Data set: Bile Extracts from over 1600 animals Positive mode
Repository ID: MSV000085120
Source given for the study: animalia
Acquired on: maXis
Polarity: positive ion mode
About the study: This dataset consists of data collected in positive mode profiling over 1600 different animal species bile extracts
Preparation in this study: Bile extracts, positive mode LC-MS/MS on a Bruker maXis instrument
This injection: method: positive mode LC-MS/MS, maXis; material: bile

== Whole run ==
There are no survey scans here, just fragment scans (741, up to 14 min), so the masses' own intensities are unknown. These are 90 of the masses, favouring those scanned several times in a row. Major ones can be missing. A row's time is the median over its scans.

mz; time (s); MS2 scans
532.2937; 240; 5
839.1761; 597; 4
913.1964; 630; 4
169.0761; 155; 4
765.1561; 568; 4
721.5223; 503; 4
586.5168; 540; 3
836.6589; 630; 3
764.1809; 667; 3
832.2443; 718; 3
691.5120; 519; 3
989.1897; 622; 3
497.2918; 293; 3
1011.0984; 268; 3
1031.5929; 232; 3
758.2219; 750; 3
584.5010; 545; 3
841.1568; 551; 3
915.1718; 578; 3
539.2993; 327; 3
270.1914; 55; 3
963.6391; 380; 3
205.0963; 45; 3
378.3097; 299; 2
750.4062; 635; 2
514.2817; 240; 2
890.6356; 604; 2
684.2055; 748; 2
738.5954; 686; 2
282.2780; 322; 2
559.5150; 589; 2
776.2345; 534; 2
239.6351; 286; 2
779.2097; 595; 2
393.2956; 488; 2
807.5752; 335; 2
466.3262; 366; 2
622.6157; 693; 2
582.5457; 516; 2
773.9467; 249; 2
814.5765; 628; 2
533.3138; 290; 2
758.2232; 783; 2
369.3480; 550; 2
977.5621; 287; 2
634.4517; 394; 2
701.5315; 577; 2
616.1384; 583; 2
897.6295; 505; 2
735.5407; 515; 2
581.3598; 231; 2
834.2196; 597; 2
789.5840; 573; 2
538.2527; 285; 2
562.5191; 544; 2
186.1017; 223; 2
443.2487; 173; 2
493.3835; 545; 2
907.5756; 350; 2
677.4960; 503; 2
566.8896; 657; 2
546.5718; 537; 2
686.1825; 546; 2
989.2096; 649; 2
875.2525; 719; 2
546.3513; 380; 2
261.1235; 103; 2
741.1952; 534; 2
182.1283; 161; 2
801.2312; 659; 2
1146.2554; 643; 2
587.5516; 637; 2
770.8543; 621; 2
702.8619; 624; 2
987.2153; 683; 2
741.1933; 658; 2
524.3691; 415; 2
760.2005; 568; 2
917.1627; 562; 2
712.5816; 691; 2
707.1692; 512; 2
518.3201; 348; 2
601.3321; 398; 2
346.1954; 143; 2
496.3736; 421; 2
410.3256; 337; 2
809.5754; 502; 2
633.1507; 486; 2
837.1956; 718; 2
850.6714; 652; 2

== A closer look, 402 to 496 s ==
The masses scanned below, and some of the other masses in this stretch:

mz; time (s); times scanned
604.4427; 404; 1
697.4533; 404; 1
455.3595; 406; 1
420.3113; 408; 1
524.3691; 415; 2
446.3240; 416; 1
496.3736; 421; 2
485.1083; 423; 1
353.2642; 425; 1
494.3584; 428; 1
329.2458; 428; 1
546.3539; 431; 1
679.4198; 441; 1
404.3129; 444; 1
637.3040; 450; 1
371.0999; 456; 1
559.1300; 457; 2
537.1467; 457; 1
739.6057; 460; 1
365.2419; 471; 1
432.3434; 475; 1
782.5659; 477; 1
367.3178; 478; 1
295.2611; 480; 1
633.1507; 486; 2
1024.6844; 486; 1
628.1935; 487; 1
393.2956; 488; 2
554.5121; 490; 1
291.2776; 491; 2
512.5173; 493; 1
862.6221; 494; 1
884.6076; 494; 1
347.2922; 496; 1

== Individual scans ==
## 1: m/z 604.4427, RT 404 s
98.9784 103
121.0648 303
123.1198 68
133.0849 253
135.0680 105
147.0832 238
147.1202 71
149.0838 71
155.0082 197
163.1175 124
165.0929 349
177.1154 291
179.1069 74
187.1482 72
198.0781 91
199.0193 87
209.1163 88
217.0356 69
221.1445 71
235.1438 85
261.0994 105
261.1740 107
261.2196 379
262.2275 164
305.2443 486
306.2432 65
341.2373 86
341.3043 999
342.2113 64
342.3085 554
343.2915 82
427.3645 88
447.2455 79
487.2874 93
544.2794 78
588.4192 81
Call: Ion formula probably C32H62NO9+. A better scan would help confirm this.
Fragment ions:
342.2113 C14H32NO8+
341.3043 C21H41O3+
306.2432 C19H32NO2+
305.2443 C20H33O2+
261.2196 C18H29O+
209.1163 C12H17O3+
187.1482 C14H19+
179.1069 C11H15O2+
121.0648 C8H9O+

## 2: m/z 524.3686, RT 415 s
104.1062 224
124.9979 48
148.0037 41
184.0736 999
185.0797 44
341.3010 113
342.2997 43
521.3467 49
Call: [M+H]+ of LPC 18:0, C26H54NO7P (rule-based lipid annotation).
Fragment ions:
342.2997 C20H40NO3+ loss of C6H15O4P
341.3010 C21H41O3+ loss of C5H14NO4P
124.9979 C2H6O4P+
104.1062 C5H14NO+

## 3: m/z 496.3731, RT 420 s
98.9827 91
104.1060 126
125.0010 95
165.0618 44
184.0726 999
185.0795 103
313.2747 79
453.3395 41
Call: Ion formula probably C25H55NO6P+. Likely class: Glycerophospholipids.
Fragment ions:
313.2747 C19H37O3+
184.0726 C5H15NO4P+
125.0010 C2H6O4P+
104.1060 C5H14NO+
98.9827 H4O4P+

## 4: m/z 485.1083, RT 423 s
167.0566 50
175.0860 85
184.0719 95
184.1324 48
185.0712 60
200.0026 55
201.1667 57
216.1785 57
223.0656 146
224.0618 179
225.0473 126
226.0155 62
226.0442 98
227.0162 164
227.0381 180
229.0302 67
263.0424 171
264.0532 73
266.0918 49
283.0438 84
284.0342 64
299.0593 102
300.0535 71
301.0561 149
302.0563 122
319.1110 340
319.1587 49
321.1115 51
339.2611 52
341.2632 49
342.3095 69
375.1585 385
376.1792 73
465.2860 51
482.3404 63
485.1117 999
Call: Likely siloxane background ion.

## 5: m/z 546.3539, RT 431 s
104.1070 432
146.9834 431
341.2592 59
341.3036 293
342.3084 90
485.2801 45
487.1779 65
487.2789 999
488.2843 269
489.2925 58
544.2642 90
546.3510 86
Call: Tentatively the lipid LPC 18:0 (C26H54NO7P, [M+Na]+).
Fragment ions:
546.3510 precursor
489.2925 C23H47NaO7P+ loss of C3H7N
487.2789 C23H45NaO7P+ loss of C3H9N
341.3036 C21H41O3+
146.9834 C4H4O4P+
104.1070 C5H14NO+

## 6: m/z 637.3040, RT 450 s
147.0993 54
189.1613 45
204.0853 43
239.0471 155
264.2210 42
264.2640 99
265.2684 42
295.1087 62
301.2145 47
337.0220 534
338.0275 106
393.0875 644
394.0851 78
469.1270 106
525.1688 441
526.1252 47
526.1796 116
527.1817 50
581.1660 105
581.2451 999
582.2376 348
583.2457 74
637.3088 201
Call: Precursor loses C4H8 to 581.2451. No confident formula. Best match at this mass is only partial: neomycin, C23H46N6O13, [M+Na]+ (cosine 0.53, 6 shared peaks).

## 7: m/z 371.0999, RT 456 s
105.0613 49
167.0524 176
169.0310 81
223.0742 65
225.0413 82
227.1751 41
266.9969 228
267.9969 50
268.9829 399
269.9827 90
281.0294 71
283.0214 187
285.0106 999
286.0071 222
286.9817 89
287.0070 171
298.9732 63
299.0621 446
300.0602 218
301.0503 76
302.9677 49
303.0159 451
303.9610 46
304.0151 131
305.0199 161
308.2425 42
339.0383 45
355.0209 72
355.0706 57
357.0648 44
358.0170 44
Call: Likely siloxane background ion.

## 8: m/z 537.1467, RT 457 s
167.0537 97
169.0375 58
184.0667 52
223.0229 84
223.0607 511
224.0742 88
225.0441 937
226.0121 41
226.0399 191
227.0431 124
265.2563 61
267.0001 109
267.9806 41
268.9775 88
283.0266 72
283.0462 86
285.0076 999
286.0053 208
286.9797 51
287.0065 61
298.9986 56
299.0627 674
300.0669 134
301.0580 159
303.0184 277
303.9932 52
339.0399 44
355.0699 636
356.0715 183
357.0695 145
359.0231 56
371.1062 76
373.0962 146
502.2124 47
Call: Likely siloxane background ion.

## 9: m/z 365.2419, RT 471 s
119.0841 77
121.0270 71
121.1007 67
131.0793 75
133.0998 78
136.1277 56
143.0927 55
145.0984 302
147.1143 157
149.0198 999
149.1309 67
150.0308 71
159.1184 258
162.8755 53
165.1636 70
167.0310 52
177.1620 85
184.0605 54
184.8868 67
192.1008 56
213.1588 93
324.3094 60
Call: Fragments with one fitting formula: 165.1636 C12H21+, 131.0793 C5H11N2O2+. No confident formula. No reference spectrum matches.

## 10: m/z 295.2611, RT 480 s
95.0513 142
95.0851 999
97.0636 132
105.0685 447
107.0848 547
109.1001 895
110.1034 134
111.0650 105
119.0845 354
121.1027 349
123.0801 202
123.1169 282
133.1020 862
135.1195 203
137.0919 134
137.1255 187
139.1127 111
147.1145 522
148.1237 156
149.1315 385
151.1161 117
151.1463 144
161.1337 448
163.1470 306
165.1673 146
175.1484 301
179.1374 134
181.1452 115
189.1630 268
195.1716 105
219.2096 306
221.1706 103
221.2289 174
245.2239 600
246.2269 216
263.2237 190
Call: Tentatively the lipid FA 18:2 methyl ester (C19H34O2, [M+H]+).
Fragment ions:
245.2239 C18H29+
219.2096 C16H27+ loss of C3H8O2
195.1716 C13H23O+ loss of C6H12O
163.1470 C12H19+ loss of C7H16O2
161.1337 C12H17+
151.1463 C11H19+ loss of C8H16O2
149.1315 C11H17+ loss of C8H18O2
147.1145 C11H15+
139.1127 C9H15O+ loss of C10H20O
133.1020 C10H13+
123.1169 C9H15+ loss of C10H20O2
123.0801 C8H11O+ loss of C11H24O
119.0845 C9H11+
109.1001 C8H13+ loss of C11H22O2
107.0848 C8H11+ loss of C11H24O2
105.0685 C8H9+
97.0636 C6H9O+ loss of C13H26O
95.0851 C7H11+

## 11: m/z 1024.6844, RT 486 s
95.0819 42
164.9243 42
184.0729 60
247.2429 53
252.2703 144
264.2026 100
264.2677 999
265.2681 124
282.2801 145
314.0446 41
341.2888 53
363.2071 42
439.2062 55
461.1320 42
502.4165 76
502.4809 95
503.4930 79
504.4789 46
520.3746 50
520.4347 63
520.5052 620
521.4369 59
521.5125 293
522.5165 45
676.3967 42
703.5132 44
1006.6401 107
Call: C52H98NO18+; most likely C52H97NO18 as [M+H]+. No structure assigned.
Fragment ions:
504.4789 C33H62NO2+
502.4809 C30H64NO4+
363.2071 C28H27+
282.2801 C18H36NO+
264.2677 C18H34N+
252.2703 C17H34N+
247.2429 C18H31+
Possible structures for C52H97NO18 [M+H]+ (probability):
CCCCCCCCCCCCCC=CC(O)C(COC1OC(CO)C(OC2OC(CO)C(OC3OC(CO)C(O)C(O)C3O)C(O)C2O)C(O)C1O)NC(=O)CCCCCCCCCCCCCCC: 20%
iGb3Cer d18:1/16:0, CCCCCCCCCCCCCC=CC(O)C(COC1OC(CO)C(OC2OC(CO)C(O)C(OC3OC(CO)C(O)C(O)C3O)C2O)C(O)C1O)NC(=O)CCCCCCCCCCCCCCC: 10%
CCCCCCCCCCCCCC=CC(O)C(COC1OC(COC2OC(COC3OC(CO)C(O)C(O)C3O)C(O)C(O)C2O)C(O)C(O)C1O)NC(=O)CCCCCCCCCCCCCCC: 6%
something else: 64%

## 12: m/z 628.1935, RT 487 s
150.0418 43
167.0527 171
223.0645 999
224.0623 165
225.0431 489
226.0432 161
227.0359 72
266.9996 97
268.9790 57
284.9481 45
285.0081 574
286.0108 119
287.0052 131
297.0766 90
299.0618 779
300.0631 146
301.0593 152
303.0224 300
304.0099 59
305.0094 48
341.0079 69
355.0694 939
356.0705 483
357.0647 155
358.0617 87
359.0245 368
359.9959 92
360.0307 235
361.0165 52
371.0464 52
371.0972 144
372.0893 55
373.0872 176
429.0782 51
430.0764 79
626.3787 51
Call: Likely siloxane background ion.

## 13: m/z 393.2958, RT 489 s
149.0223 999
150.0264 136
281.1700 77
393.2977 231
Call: C22H42NaO4+; most likely C22H42O4 as [M+Na]+. No structure assigned.

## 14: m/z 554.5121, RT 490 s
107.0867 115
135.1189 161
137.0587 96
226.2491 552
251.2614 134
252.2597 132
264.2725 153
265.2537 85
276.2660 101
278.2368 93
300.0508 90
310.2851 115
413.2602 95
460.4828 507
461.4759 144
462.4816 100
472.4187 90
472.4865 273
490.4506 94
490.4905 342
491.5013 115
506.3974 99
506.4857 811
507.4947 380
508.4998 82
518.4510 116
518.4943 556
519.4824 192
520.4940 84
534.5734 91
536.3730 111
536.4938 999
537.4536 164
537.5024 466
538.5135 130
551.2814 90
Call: Ion formula probably C34H68NO4+. A better scan would help confirm this.

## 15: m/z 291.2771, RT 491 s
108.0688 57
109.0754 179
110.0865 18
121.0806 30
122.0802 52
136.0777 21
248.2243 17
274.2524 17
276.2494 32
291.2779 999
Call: The ion is C19H35N2+.
Fragment ions:
291.2779 precursor
274.2524 C19H32N+ loss of NH3
109.0754 C6H9N2+ loss of C13H26

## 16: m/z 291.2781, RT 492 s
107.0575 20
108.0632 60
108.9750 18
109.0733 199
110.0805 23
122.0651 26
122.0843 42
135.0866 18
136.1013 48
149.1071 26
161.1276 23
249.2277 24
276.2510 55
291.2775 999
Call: Ion formula probably C19H35N2+. A better scan would help confirm this.

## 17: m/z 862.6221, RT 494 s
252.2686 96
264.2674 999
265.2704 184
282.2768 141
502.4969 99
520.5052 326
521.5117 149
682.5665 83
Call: [M+H]+ of Hex2Cer 18:1;O2/16:0, C46H87NO13; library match, given at the level the spectrum supports.
Fragment ions:
682.5665 C40H76NO7+ loss of C6H12O6
502.4969 C34H64NO+
282.2768 C18H36NO+
264.2674 C18H34N+
252.2686 C17H34N+

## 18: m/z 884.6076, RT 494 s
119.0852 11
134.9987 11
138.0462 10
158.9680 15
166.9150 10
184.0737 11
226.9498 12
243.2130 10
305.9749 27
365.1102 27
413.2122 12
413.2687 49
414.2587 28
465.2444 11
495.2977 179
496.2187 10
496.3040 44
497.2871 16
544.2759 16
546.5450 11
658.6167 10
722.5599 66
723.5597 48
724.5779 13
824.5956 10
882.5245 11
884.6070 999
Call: Elutes with scan 17, and together they fit one molecule, C46H87NO13, as [M+H]+ there and [M+Na]+ here. That would make the ion C46H87NNaO13+.
Fragment ions:
884.6070 precursor
723.5597 C39H79O11+ loss of C7H8NNaO2
544.2759 C24H43NNaO11+
119.0852 C9H11+

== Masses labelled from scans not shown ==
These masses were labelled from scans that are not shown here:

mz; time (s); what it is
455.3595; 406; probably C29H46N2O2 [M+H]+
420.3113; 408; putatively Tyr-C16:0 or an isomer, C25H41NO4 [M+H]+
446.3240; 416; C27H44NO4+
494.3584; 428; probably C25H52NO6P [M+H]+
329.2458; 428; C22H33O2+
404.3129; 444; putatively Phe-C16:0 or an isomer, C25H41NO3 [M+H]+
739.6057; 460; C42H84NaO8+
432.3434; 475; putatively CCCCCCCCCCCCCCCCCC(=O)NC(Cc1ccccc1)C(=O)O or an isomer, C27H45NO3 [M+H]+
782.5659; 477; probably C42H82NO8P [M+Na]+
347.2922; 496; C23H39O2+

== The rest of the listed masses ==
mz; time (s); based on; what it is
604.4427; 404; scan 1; tentatively C32H62NO9+
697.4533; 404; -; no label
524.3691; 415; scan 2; LPC 18:0, C26H54NO7P [M+H]+
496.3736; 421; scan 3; tentatively C25H55NO6P+
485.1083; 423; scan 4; probably a siloxane background ion
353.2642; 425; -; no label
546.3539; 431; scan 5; tentatively LPC 18:0, C26H54NO7P [M+Na]+
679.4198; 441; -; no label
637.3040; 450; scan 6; no label
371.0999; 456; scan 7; probably a siloxane background ion
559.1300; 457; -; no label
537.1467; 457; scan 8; probably a siloxane background ion
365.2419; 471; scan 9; no label
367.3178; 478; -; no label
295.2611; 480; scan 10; tentatively FA 18:2 methyl ester, C19H34O2 [M+H]+
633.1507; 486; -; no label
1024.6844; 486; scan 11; probably C52H97NO18 [M+H]+
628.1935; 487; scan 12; probably a siloxane background ion
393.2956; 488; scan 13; probably C22H42O4 [M+Na]+
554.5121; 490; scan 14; tentatively C34H68NO4+
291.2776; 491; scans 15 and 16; C19H35N2+
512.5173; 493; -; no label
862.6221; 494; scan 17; putatively Hex2Cer 18:1;O2/16:0, C46H87NO13 [M+H]+
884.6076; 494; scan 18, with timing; probably [M+Na]+ of the molecule that gives 862.6221 (putatively Hex2Cer 18:1;O2/16:0)

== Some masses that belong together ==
- At 494 s, 2 masses probably come from one molecule, putatively Hex2Cer 18:1;O2/16:0 (C46H87NO13): 862.6221 [M+H]+ and 884.6076 [M+Na]+.